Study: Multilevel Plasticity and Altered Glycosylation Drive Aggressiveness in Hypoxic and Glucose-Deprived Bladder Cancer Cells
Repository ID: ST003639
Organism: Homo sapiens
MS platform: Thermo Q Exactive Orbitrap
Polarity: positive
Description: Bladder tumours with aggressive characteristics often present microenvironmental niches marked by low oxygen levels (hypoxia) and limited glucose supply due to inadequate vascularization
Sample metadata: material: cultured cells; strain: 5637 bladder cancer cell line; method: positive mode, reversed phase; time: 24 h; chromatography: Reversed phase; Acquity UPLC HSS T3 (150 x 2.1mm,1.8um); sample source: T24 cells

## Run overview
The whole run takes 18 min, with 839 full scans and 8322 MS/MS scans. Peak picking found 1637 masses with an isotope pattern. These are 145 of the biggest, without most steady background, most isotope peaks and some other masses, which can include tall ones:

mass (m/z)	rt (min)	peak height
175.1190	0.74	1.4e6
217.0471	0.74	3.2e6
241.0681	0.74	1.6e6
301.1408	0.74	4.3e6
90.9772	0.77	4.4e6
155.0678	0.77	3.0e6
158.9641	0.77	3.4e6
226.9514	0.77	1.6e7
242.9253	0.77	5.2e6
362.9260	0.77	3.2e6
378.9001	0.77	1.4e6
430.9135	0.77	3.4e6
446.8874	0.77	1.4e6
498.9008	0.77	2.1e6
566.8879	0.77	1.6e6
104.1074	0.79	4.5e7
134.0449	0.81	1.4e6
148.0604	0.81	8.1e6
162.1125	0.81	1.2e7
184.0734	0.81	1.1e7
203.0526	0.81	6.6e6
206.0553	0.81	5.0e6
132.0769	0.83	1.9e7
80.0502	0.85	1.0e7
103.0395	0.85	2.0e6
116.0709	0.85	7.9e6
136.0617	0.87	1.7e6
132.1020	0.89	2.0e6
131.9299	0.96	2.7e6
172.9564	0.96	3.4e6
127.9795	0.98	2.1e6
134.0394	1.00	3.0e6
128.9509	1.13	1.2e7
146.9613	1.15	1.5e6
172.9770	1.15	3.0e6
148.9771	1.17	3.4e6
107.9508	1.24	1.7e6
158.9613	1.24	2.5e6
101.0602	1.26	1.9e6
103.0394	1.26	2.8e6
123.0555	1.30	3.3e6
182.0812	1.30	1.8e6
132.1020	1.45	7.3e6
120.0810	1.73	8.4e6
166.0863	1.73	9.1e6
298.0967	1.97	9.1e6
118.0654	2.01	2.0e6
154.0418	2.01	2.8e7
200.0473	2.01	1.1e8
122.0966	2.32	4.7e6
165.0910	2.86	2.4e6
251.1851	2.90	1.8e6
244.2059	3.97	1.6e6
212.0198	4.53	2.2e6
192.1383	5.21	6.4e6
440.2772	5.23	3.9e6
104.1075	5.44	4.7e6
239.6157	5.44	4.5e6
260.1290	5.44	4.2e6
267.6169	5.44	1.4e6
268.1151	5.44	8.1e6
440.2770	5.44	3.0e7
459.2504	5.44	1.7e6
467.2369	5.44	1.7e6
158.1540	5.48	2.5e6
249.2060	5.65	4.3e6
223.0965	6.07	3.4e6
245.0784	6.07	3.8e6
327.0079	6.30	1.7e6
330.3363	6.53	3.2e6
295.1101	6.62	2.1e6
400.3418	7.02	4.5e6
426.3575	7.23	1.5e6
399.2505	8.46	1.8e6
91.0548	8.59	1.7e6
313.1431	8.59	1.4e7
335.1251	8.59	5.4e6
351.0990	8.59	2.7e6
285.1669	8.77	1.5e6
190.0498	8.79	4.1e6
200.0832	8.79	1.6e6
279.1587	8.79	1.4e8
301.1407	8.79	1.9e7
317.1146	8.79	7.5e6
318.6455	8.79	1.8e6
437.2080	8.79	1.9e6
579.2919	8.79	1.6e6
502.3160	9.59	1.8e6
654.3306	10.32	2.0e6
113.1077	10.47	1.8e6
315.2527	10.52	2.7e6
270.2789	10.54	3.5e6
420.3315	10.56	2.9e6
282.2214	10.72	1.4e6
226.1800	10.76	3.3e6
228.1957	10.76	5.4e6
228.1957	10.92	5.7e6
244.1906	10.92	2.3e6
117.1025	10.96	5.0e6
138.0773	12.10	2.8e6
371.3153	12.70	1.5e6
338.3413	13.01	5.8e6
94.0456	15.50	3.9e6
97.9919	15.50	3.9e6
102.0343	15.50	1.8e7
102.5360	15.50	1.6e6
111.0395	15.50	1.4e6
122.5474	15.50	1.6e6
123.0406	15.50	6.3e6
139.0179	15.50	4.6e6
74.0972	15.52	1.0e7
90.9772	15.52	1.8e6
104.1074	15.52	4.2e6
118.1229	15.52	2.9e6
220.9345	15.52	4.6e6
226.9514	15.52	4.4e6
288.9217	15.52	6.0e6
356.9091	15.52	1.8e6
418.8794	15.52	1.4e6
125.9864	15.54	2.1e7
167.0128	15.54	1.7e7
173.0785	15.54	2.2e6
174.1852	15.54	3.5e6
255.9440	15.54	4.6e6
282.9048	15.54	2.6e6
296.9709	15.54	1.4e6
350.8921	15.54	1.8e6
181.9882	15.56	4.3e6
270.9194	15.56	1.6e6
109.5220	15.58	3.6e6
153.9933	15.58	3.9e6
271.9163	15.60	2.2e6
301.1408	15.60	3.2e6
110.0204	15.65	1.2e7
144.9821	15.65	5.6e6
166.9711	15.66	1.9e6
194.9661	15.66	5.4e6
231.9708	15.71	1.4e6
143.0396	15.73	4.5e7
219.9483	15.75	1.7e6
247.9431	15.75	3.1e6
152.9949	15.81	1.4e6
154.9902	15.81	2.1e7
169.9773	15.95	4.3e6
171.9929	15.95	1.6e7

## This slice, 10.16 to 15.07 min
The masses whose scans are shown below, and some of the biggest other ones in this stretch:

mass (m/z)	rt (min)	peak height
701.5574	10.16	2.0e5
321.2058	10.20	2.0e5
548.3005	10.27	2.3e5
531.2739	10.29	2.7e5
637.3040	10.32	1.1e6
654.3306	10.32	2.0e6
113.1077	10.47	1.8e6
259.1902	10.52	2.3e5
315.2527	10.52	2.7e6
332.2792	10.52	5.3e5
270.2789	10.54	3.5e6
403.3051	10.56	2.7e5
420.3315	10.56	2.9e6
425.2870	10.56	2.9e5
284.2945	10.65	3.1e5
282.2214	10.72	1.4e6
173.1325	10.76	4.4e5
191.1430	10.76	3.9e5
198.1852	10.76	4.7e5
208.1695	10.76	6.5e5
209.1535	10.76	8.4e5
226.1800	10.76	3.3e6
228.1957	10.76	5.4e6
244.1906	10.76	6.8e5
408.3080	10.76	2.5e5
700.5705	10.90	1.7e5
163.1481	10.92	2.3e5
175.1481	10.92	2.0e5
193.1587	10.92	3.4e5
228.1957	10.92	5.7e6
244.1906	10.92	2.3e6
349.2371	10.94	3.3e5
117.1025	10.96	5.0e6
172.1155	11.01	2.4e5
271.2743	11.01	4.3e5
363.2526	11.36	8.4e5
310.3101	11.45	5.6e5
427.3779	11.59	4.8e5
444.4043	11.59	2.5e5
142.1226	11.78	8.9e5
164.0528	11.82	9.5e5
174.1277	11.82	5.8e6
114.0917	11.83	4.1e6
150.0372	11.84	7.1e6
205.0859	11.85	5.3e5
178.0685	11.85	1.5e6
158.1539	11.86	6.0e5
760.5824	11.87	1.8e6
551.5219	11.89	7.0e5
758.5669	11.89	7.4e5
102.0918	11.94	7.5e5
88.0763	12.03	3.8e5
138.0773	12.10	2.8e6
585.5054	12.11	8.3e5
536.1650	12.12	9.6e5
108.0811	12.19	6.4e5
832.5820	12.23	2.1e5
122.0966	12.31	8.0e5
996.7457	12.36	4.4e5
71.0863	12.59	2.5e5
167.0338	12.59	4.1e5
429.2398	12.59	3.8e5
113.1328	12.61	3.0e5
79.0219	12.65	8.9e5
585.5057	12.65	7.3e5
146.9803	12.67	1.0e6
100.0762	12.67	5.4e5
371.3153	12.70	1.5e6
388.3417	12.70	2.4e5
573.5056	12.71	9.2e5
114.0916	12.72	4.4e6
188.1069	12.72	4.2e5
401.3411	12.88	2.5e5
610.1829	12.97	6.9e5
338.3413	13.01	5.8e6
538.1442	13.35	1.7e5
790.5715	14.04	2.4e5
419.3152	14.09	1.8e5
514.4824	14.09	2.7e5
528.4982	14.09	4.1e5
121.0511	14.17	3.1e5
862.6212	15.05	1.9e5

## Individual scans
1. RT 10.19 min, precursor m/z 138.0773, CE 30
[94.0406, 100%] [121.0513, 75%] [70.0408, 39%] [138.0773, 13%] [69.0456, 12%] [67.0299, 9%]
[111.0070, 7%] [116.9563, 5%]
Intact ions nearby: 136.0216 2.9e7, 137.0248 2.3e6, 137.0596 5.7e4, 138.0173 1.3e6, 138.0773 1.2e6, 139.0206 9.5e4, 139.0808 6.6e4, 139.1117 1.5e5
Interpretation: C5H8N5+; most likely C5H7N5 as [M+H]+. No structure assigned. The spectrum may be mixed.
Assigned peaks: 67.0299 C3H3N2+ (loss of C2H5N3); 69.0456 C3H5N2+ (loss of C2H3N3); 94.0406 C4H4N3+ (loss of CH4N2); 121.0513 C5H5N4+ (loss of NH3); 138.0773 C5H8N5+ (precursor)

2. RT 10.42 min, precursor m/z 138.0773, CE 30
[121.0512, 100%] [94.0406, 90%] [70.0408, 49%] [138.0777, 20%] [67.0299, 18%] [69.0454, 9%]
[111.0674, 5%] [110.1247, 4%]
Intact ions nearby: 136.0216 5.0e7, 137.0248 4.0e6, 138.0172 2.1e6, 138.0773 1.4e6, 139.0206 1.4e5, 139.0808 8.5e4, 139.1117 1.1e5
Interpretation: C5H8N5+; most likely C5H7N5 as [M+H]+. No structure assigned. The spectrum may be mixed.
Assigned peaks: 67.0299 C3H3N2+ (loss of C2H5N3); 69.0454 C3H5N2+ (loss of C2H3N3); 94.0406 C4H4N3+ (loss of CH4N2); 111.0674 C4H7N4+ (loss of HCN); 121.0512 C5H5N4+ (loss of NH3); 138.0777 C5H8N5+ (precursor)

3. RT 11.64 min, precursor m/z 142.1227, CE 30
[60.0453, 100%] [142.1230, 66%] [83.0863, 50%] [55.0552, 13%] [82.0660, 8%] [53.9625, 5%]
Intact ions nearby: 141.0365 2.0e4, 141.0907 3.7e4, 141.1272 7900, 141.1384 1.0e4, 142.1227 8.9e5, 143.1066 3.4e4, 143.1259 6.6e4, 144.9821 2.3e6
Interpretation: C8H16NO+; most likely C8H15NO as [M+H]+. No structure assigned.
Structure candidates for C8H15NO [M+H]+, most likely first: N-Cyclohexylacetamide, CC(=O)NC1CCCCC1, p=47%; something else, p=53%
Assigned peaks: 55.0552 C4H7+ (loss of C4H9NO); 60.0453 C2H6NO+ (loss of C6H10); 82.0660 C5H8N+ (loss of C3H8O); 83.0863 C6H11+ (loss of C2H5NO); 142.1230 C8H16NO+ (precursor)

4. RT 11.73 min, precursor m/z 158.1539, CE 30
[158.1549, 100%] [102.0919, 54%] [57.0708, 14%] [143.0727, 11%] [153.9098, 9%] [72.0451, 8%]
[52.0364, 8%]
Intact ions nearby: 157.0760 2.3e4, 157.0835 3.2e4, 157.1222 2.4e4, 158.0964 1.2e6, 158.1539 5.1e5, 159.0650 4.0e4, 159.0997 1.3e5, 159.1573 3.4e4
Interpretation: Composition C9H20NO+; not identified further.
Structure candidates for C9H19NO [M+H]+, most likely first: N,N-dibutylformamide, CCCCN(C=O)CCCC, p=49%; N-tert-butyl-2,2-dimethylpropanamide, CC(C)(C)NC(=O)C(C)(C)C, p=5%; something else, p=46%
Assigned peaks: 57.0708 C4H9+ (loss of C5H11NO); 72.0451 C3H6NO+ (loss of C6H14); 102.0919 C5H12NO+ (loss of C4H8); 158.1549 C9H20NO+ (precursor)

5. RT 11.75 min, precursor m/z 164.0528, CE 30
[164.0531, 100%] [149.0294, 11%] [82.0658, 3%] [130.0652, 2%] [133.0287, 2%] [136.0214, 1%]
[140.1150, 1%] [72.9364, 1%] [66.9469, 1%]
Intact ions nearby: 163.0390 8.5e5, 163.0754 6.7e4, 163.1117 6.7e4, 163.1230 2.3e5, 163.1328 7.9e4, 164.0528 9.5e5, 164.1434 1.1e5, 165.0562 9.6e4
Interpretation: C9H10NS+; most likely C9H9NS as [M+H]+. No structure assigned.
Structure candidates for C9H9NS [M+H]+, most likely first: 2-ethyl-1,3-benzothiazole, CCc1nc2ccccc2s1, p=43%; something else, p=57%
Assigned peaks: 82.0658 C5H8N+ (loss of C4H2S); 130.0652 C9H8N+ (loss of H2S); 136.0214 C7H6NS+ (loss of C2H4); 149.0294 C8H7NS+•; 164.0531 C9H10NS+ (precursor)

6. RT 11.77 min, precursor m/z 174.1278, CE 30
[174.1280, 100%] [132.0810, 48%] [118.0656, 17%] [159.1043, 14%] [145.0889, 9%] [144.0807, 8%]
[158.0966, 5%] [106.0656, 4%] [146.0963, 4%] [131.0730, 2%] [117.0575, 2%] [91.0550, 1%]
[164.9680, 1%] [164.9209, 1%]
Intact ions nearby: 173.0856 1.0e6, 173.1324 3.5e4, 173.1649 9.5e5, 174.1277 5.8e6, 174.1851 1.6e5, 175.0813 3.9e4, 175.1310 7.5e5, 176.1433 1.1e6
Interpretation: Level 2: 2,2,4-Trimethyl-1,2-dihydroquinoline | C12H15N | [M+H]+ | c1cccc2c1NC(C)(C)C=C2C.
Assigned peaks: 118.0656 C8H8N+ (loss of C4H8); 132.0810 C9H10N+ (loss of C3H6); 144.0807 C10H10N+ (loss of C2H6); 145.0889 C10H11N+•; 158.0966 C11H12N+ (loss of CH4); 159.1043 C11H13N+•; 174.1280 C12H16N+ (precursor)

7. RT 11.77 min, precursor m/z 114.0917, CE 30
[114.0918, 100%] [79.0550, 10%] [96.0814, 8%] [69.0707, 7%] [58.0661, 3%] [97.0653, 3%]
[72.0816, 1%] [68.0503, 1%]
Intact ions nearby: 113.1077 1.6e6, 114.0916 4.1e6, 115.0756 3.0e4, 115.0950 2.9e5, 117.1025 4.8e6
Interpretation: Composition C6H12NO+; not identified further.
Assigned peaks: 58.0661 C3H8N+ (loss of C3H4O); 68.0503 C4H6N+ (loss of C2H6O); 69.0707 C5H9+ (loss of CH3NO); 72.0816 C4H10N+ (loss of C2H2O); 79.0550 C6H7+ (loss of H2O + NH3); 96.0814 C6H10N+ (loss of H2O); 97.0653 C6H9O+ (loss of NH3); 114.0918 C6H12NO+ (precursor)

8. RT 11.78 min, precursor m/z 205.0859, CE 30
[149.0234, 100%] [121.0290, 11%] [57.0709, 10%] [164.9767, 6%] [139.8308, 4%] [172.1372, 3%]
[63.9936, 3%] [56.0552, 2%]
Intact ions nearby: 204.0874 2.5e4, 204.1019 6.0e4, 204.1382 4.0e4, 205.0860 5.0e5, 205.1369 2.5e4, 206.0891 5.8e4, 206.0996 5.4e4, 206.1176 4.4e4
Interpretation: Composition C12H13O3+; not identified further.
Assigned peaks: 57.0709 C4H9+ (loss of C8H4O3); 121.0290 C7H5O2+ (loss of C5H8O); 149.0234 C8H5O3+ (loss of C4H8)

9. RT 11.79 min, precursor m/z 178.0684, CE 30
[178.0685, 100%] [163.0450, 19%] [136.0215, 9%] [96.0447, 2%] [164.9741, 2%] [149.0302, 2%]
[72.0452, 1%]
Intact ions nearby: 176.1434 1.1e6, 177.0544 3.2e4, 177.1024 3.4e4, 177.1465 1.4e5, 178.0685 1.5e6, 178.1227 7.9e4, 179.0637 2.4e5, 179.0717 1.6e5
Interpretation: C10H12NS+; most likely C10H11NS as [M+H]+. No structure assigned.
Structure candidates for C10H11NS [M+H]+, most likely first: 2-propan-2-yl-1,3-benzothiazole, CC(C)c1nc2ccccc2s1, p=7%; 2-propan-2-ylthieno[2,3-b]pyridine, CC(C)c1cc2cccnc2s1, p=4%; something else, p=89%
Assigned peaks: 136.0215 C7H6NS+ (loss of C3H6); 163.0450 C9H9NS+•; 178.0685 C10H12NS+ (precursor)

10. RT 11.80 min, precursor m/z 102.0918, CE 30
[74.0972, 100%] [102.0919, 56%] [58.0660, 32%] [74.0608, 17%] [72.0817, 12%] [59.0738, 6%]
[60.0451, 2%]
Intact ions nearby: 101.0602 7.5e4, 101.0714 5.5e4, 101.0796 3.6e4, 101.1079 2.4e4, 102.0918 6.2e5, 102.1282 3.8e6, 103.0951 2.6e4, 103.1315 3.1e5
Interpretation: Composition C5H12NO+; not identified further.
Assigned peaks: 58.0660 C3H8N+ (loss of C2H4O); 72.0817 C4H10N+ (loss of CH2O); 74.0608 C3H8NO+ (loss of C2H4); 74.0972 C4H12N+ (loss of CO); 102.0919 C5H12NO+ (precursor)

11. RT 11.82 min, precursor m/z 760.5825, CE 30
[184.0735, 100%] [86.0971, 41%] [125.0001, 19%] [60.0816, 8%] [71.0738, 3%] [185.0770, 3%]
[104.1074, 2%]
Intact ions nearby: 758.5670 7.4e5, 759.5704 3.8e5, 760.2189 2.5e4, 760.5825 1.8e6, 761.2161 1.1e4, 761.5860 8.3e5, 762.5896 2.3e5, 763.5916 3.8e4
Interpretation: [M+H]+ of PC 34:1, C42H82NO8P (rule-based lipid annotation). Only the total of carbons and double bonds is known.
Assigned peaks: 60.0816 C3H10N+; 86.0971 C5H12N+; 125.0001 C2H6O4P+; 184.0735 C5H15NO4P+

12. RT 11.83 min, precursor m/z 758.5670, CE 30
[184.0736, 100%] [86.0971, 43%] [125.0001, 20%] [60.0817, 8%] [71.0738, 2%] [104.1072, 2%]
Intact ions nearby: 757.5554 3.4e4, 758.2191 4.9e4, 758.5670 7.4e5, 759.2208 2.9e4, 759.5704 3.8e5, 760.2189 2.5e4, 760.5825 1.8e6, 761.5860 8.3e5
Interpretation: Fragments are those of a phosphatidylcholine. Mass fits PC 34:2, C42H80NO8P, as [M+H]+. Sum composition; the individual chains are not resolved.
Assigned peaks: 60.0817 C3H10N+; 86.0971 C5H12N+; 125.0001 C2H6O4P+; 184.0736 C5H15NO4P+

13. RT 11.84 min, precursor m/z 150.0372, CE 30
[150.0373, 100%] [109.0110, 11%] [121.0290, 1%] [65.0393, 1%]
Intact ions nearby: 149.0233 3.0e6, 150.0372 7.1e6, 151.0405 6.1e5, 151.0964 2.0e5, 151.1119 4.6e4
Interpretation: Composition C8H8NS+; not identified further.
Assigned peaks: 65.0393 C5H5+ (loss of C3H3NS); 109.0110 C6H5S+ (loss of C2H3N); 150.0373 C8H8NS+ (precursor)

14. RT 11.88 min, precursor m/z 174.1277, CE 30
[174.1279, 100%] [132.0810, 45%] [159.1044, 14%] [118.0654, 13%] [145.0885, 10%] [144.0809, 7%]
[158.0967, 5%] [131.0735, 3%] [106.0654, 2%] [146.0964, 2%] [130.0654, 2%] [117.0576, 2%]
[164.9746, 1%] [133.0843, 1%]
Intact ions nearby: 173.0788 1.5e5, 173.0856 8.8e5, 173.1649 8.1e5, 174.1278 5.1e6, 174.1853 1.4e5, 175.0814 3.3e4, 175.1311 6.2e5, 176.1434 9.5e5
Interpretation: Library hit: 2,2,4-Trimethyl-1,2-dihydroquinoline; C12H15N; [M+H]+; CC1=CC(C)(C)Nc2ccccc21. A positional isomer or stereoisomer could give the same spectrum.
Assigned peaks: 118.0654 C8H8N+ (loss of C4H8); 132.0810 C9H10N+ (loss of C3H6); 144.0809 C10H10N+ (loss of C2H6); 145.0885 C10H11N+•; 158.0967 C11H12N+ (loss of CH4); 159.1044 C11H13N+•; 174.1279 C12H16N+ (precursor)

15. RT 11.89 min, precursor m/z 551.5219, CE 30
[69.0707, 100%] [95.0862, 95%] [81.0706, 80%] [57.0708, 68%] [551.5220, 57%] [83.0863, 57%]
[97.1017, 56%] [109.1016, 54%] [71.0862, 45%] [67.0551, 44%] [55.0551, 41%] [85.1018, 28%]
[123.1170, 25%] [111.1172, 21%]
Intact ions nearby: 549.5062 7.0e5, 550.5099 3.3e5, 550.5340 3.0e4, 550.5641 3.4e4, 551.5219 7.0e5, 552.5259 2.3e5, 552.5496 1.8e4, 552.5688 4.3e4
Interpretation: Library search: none. Ranked ion formulas (unconfirmed): C36H71OS+ 0.23. Small ions: 123.1170 C9H15+, 111.1172 C8H15+, 109.1016 C8H13+, 97.1017 C7H13+, 95.0862 C7H11+, 85.1018 C6H13+, 83.0863 C6H11+, 81.0706 C6H9+, 71.0862 C5H11+, 69.0707 C5H9+, 67.0551 C5H7+, 57.0708 C4H9+, 55.0551 C4H7+.

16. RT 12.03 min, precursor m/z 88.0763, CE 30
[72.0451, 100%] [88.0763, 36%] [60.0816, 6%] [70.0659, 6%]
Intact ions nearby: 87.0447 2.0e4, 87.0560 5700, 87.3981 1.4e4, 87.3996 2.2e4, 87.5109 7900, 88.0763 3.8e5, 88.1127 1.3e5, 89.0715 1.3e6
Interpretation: C4H10NO+; most likely C4H9NO as [M+H]+. No structure assigned.
Structure candidates for C4H9NO [M+H]+, most likely first: Dimethylacetamide, CC(=O)N(C)C, p=18%; Butyramide, CCCC(N)=O, p=14%; Isobutyramide, CC(C)C(N)=O, p=11%; 3-aminobut-3-en-1-ol, C=C(N)CCO, p=4%; 3-iminobutan-1-ol, CC(=N)CCO, p=4%; something else, p=49%
Assigned peaks: 60.0816 C3H10N+ (loss of CO); 70.0659 C4H8N+ (loss of H2O); 72.0451 C3H6NO+ (loss of CH4); 88.0763 C4H10NO+ (precursor)

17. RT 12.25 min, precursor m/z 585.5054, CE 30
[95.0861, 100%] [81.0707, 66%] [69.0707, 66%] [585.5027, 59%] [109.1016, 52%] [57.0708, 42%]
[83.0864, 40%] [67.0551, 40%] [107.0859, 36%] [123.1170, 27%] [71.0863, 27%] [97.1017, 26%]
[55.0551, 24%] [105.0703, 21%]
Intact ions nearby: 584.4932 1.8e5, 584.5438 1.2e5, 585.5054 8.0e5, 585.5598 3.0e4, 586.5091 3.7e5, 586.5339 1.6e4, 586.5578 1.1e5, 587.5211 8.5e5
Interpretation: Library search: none. Formula: undetermined. Small ions: 123.1170 C9H15+, 109.1016 C8H13+, 107.0859 C8H11+, 105.0703 C8H9+, 97.1017 C7H13+, 95.0861 C7H11+, 83.0864 C6H11+, 81.0707 C6H9+, 71.0863 C5H11+, 69.0707 C5H9+, 67.0551 C5H7+, 57.0708 C4H9+, 55.0551 C4H7+.

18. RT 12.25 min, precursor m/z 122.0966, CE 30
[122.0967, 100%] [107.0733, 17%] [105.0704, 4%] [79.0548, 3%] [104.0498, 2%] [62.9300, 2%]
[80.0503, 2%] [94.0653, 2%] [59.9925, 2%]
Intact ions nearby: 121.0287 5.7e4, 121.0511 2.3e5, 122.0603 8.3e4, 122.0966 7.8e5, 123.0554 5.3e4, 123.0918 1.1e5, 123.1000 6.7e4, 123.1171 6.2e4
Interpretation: [M+H]+ of C8H11N, probably 2,4-Dimethylaniline, Cc1ccc(N)c(C)c1.
Structure candidates for C8H11N [M+H]+, most likely first: 2,4-Dimethylaniline, Cc1ccc(N)c(C)c1, p=74%; 2,6-Xylidine, Cc1cccc(C)c1N, p=6%; 2,3-Xylidine, Cc1cccc(N)c1C, p=6%; 2,5-Xylidine, Cc1ccc(C)c(N)c1, p=3%; something else, p=11%
Assigned peaks: 79.0548 C6H7+ (loss of C2H5N); 80.0503 C5H6N+ (loss of C3H6); 94.0653 C6H8N+ (loss of C2H4); 105.0704 C8H9+ (loss of NH3); 107.0733 C7H9N+•; 122.0967 C8H12N+ (precursor)

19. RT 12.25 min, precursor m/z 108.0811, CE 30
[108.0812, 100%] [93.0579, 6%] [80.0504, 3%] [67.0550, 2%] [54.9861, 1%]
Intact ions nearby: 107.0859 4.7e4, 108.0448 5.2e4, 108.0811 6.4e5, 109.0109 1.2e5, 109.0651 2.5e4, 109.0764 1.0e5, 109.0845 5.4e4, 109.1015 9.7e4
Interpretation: C7H10N+; most likely C7H9N as [M+H]+. No structure assigned.
Structure candidates for C7H9N [M+H]+, most likely first: 3-ethylpyridine, CCc1cccnc1, p=37%; N-Methylaniline, CNc1ccccc1, p=6%; 4-Methylaniline, Cc1ccc(N)cc1, p=5%; something else, p=52%
Assigned peaks: 67.0550 C5H7+ (loss of C2H3N); 80.0504 C5H6N+ (loss of C2H4); 93.0579 C6H7N+•; 108.0812 C7H10N+ (precursor)

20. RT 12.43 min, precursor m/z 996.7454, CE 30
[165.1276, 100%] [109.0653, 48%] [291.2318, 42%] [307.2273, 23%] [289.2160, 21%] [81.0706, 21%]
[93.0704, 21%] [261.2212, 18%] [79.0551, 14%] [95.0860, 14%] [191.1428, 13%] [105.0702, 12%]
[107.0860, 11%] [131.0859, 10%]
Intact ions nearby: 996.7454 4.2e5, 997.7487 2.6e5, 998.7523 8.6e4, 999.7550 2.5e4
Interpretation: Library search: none. Formula: undetermined. Small ions: 131.0859 C10H11+, 109.0653 C7H9O+, 107.0860 C8H11+, 105.0702 C8H9+, 95.0860 C7H11+, 93.0704 C7H9+, 81.0706 C6H9+, 79.0551 C6H7+.

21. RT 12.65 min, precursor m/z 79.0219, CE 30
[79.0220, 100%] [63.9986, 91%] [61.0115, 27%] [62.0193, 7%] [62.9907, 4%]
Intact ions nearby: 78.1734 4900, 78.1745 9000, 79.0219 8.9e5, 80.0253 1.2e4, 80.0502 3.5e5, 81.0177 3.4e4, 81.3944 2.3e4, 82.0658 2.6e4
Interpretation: Tentative composition C2H7OS+.
Structure candidates for C2H6OS [M+H]+, most likely first: Dimethyl sulfoxide, C[S+](C)[O-], p=41%; 2-Mercaptoethanol, OCCS, p=4%; something else, p=55%
Assigned peaks: 61.0115 C2H5S+ (loss of H2O); 62.9907 CH3OS+ (loss of CH4); 79.0220 C2H7OS+ (precursor)

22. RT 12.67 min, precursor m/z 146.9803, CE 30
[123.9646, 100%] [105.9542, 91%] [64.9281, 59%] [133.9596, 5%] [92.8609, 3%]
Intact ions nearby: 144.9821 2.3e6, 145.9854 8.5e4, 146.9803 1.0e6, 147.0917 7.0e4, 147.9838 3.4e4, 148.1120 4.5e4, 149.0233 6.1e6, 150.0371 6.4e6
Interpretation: Likely inorganic or metal-containing ion.

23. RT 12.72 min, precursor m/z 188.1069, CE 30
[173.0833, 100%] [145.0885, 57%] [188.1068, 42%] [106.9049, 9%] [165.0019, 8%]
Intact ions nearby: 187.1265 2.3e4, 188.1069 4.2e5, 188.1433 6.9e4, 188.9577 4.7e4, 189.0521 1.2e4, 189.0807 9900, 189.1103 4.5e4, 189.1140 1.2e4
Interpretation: Tentative composition C12H14NO+. The call may need more than this one scan.

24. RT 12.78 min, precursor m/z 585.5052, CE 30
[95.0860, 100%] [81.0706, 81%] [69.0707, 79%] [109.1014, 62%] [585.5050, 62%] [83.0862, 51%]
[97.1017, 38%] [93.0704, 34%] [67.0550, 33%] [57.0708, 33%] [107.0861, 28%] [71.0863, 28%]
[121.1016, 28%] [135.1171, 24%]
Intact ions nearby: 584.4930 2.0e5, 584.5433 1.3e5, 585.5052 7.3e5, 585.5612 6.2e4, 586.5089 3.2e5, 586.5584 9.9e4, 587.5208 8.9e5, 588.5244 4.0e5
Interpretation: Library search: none. Formula: undetermined. Small ions: 135.1171 C10H15+, 121.1016 C9H13+, 109.1014 C8H13+, 107.0861 C8H11+, 97.1017 C7H13+, 95.0860 C7H11+, 93.0704 C7H9+, 83.0862 C6H11+, 81.0706 C6H9+, 71.0863 C5H11+, 69.0707 C5H9+, 67.0550 C5H7+, 57.0708 C4H9+.

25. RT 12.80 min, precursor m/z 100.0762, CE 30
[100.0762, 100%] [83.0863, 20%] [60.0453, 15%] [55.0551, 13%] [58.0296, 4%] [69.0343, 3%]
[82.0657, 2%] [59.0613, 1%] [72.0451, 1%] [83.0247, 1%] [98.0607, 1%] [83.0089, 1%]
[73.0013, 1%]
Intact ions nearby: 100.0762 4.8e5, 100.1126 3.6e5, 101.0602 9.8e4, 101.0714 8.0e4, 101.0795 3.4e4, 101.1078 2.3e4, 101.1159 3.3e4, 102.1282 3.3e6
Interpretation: Tentative composition C5H10NO+.
Assigned peaks: 55.0551 C4H7+ (loss of CH3NO); 58.0296 C2H4NO+ (loss of C3H6); 60.0453 C2H6NO+ (loss of C3H4); 69.0343 C4H5O+ (loss of CH5N); 72.0451 C3H6NO+ (loss of C2H4); 82.0657 C5H8N+ (loss of H2O); 100.0762 C5H10NO+ (precursor)

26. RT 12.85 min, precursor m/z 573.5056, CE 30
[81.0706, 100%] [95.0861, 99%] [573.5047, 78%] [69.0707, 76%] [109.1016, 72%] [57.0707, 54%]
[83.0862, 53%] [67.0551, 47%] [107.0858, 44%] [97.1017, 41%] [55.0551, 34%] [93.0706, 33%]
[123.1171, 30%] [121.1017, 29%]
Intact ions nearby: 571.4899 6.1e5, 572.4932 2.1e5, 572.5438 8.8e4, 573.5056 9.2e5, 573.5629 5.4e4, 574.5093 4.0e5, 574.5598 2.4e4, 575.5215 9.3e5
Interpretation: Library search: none. Ranked ion formulas (unconfirmed): C41H65O+ 0.46. Small ions: 123.1171 C9H15+, 121.1017 C9H13+, 109.1016 C8H13+, 107.0858 C8H11+, 97.1017 C7H13+, 95.0861 C7H11+, 93.0706 C7H9+, 83.0862 C6H11+, 81.0706 C6H9+, 69.0707 C5H9+, 67.0551 C5H7+, 57.0707 C4H9+, 55.0551 C4H7+.

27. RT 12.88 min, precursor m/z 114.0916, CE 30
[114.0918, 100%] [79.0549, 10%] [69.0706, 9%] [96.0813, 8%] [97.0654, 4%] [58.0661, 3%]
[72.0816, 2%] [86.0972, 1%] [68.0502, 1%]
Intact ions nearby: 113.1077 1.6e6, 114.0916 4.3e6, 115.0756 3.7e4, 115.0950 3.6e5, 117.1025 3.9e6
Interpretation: Level 2: Caprolactam | C6H11NO | [M+H]+ | O=C1CCCCCN1 The isomer Cyclohexanone oxime (ON=C1CCCCC1) fits about as well.
Assigned peaks: 68.0502 C4H6N+ (loss of C2H6O); 69.0706 C5H9+ (loss of CH3NO); 72.0816 C4H10N+ (loss of C2H2O); 79.0549 C6H7+ (loss of H2O + NH3); 86.0972 C5H12N+ (loss of CO); 96.0813 C6H10N+ (loss of H2O); 97.0654 C6H9O+ (loss of NH3); 114.0918 C6H12NO+ (precursor)

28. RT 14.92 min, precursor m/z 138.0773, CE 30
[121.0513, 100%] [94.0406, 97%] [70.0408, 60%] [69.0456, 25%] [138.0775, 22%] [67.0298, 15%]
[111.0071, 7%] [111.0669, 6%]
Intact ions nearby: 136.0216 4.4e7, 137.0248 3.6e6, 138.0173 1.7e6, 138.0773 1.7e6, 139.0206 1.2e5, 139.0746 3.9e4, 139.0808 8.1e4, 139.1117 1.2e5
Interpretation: C5H8N5+; most likely C5H7N5 as [M+H]+. No structure assigned. The spectrum may be mixed.
Assigned peaks: 67.0298 C3H3N2+ (loss of C2H5N3); 69.0456 C3H5N2+ (loss of C2H3N3); 94.0406 C4H4N3+ (loss of CH4N2); 111.0669 C4H7N4+ (loss of HCN); 121.0513 C5H5N4+ (loss of NH3); 138.0775 C5H8N5+ (precursor)

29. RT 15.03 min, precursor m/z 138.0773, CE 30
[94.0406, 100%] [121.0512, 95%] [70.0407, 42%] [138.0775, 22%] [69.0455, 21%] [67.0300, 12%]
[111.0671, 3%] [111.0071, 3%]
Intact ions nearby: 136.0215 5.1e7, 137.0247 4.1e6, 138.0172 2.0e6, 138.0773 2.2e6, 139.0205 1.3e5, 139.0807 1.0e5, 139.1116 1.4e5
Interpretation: C5H8N5+; most likely C5H7N5 as [M+H]+. No structure assigned.
Assigned peaks: 67.0300 C3H3N2+ (loss of C2H5N3); 69.0455 C3H5N2+ (loss of C2H3N3); 94.0406 C4H4N3+ (loss of CH4N2); 121.0512 C5H5N4+ (loss of NH3); 138.0775 C5H8N5+ (precursor)

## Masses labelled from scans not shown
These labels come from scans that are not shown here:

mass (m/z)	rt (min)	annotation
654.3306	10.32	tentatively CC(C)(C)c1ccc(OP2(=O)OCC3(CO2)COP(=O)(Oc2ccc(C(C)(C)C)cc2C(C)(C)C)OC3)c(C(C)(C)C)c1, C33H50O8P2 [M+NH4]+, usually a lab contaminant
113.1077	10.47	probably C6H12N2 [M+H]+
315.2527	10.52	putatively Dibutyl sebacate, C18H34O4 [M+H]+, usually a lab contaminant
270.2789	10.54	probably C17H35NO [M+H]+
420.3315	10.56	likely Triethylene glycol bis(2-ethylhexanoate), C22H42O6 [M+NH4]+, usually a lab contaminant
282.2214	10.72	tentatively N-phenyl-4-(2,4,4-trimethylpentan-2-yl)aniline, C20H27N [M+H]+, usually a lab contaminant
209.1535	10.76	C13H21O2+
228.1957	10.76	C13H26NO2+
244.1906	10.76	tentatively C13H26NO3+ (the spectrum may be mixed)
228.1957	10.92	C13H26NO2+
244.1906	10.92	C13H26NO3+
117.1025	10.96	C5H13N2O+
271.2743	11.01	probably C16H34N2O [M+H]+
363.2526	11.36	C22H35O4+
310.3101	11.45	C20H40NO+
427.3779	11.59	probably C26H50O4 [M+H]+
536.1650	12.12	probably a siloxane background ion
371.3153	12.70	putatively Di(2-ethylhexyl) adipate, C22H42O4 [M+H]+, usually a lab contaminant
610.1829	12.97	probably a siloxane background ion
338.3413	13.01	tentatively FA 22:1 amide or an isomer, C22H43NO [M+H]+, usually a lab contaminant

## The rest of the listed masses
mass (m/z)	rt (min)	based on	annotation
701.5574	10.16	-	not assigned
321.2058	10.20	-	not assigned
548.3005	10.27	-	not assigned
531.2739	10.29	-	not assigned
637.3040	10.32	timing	probably [M+H]+ of the molecule that gives 654.3306 (C33H50O8P2), usually a lab contaminant
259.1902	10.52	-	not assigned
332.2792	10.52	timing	probably [M+NH4]+ of the molecule that gives 315.2527 (putatively Dibutyl sebacate), usually a lab contaminant
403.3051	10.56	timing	probably [M+H]+ of the molecule that gives 420.3315 (likely Triethylene glycol bis(2-ethylhexanoate)), usually a lab contaminant
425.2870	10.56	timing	probably [M+Na]+ of the molecule that gives 420.3315 (likely Triethylene glycol bis(2-ethylhexanoate)), usually a lab contaminant
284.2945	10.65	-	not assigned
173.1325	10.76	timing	probably [M+H-2H2O]+ of the molecule that gives 209.1535 (C13H20O2)
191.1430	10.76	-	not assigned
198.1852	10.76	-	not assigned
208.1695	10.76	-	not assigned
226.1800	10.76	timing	probably [M+NH4]+ of the molecule that gives 209.1535 (C13H20O2)
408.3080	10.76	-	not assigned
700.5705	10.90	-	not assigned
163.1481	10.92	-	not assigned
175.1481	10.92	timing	probably [M+H-2H2O]+ of the molecule that gives 228.1957 (C13H22O2)
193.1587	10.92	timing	probably [M+H-H2O]+ of the molecule that gives 228.1957 (C13H22O2)
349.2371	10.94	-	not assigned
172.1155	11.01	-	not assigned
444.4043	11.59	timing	probably [M+NH4]+ of the molecule that gives 427.3779 (C26H50O4)
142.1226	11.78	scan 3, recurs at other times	probably C8H15NO [M+H]+ (perhaps background, or a peak's tail)
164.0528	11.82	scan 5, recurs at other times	probably C9H9NS [M+H]+ (perhaps background, or a peak's tail)
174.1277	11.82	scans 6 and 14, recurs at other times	putatively 2,2,4-Trimethyl-1,2-dihydroquinoline, C12H15N [M+H]+, usually a lab contaminant (perhaps background, or a peak's tail)
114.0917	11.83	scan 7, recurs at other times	C6H12NO+ (perhaps background, or a peak's tail)
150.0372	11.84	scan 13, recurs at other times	C8H8NS+ (perhaps background, or a peak's tail)
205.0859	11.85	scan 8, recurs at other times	C12H13O3+ (perhaps background, or a peak's tail)
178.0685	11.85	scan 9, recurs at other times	probably C10H11NS [M+H]+ (perhaps background, or a peak's tail)
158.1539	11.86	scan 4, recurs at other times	C9H20NO+ (perhaps background, or a peak's tail)
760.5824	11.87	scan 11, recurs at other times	PC 34:1, C42H82NO8P [M+H]+ (perhaps background, or a peak's tail)
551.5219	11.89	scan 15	not assigned
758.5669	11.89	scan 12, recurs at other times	PC 34:2, C42H80NO8P [M+H]+ (perhaps background, or a peak's tail)
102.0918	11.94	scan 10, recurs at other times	C5H12NO+ (perhaps background, or a peak's tail)
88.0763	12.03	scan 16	probably C4H9NO [M+H]+
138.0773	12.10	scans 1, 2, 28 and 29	probably C5H7N5 [M+H]+ (the spectrum may be mixed)
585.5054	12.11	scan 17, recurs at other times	not assigned (perhaps background, or a peak's tail)
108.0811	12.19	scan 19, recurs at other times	probably C7H9N [M+H]+ (perhaps background, or a peak's tail)
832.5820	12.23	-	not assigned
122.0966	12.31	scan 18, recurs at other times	likely 2,4-Dimethylaniline, C8H11N [M+H]+ (perhaps background, or a peak's tail)
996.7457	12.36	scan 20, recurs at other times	not assigned (perhaps background, or a peak's tail)
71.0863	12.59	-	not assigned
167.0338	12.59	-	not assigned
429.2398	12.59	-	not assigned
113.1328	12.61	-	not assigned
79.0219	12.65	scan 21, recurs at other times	tentatively C2H7OS+ (perhaps background, or a peak's tail)
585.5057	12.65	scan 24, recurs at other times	not assigned (perhaps background, or a peak's tail)
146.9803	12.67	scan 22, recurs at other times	probably an inorganic or metal-containing ion (perhaps background, or a peak's tail)
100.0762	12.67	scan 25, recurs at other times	tentatively C5H10NO+ (perhaps background, or a peak's tail)
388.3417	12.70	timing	probably [M+NH4]+ of the molecule that gives 371.3153 (putatively Di(2-ethylhexyl) adipate), usually a lab contaminant
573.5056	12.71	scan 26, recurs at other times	not assigned (perhaps background, or a peak's tail)
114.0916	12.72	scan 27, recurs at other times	putatively Caprolactam or an isomer, C6H11NO [M+H]+, usually a lab contaminant (perhaps background, or a peak's tail)
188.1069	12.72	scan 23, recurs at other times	tentatively C12H14NO+ (perhaps background, or a peak's tail)
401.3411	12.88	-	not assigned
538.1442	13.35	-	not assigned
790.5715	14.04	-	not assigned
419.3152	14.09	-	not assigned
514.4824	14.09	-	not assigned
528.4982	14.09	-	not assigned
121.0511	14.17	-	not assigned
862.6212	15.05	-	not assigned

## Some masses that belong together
- At 10.32 min, 2 masses probably come from one molecule, tentatively CC(C)(C)c1ccc(OP2(=O)OCC3(CO2)COP(=O)(Oc2ccc(C(C)(C)C)cc2C(C)(C)C)OC3)c(C(C)(C)C)c1 (C33H50O8P2), usually a lab contaminant: 654.3306 [M+NH4]+ and 637.3040 [M+H]+.
- At 10.52 min, 2 masses probably come from one molecule, putatively Dibutyl sebacate (C18H34O4), usually a lab contaminant: 315.2527 [M+H]+ and 332.2792 [M+NH4]+.
- At 10.56 min, 3 masses probably come from one molecule, likely Triethylene glycol bis(2-ethylhexanoate) (C22H42O6), usually a lab contaminant: 420.3315 [M+NH4]+, 403.3051 [M+H]+ and 425.2870 [M+Na]+.
- At 10.76 min, 3 masses probably come from one molecule, C13H20O2: 209.1535 [M+H]+, 226.1800 [M+NH4]+ and 173.1325 [M+H-2H2O]+.
- At 10.92 min, 3 masses probably come from one molecule, C13H22O2: 228.1957 [M+NH4]+, 193.1587 [M+H-H2O]+ and 175.1481 [M+H-2H2O]+.
- At 11.59 min, 2 masses probably come from one molecule, C26H50O4: 427.3779 [M+H]+ and 444.4043 [M+NH4]+.
- At 12.70 min, 2 masses probably come from one molecule, putatively Di(2-ethylhexyl) adipate (C22H42O4), usually a lab contaminant: 371.3153 [M+H]+ and 388.3417 [M+NH4]+.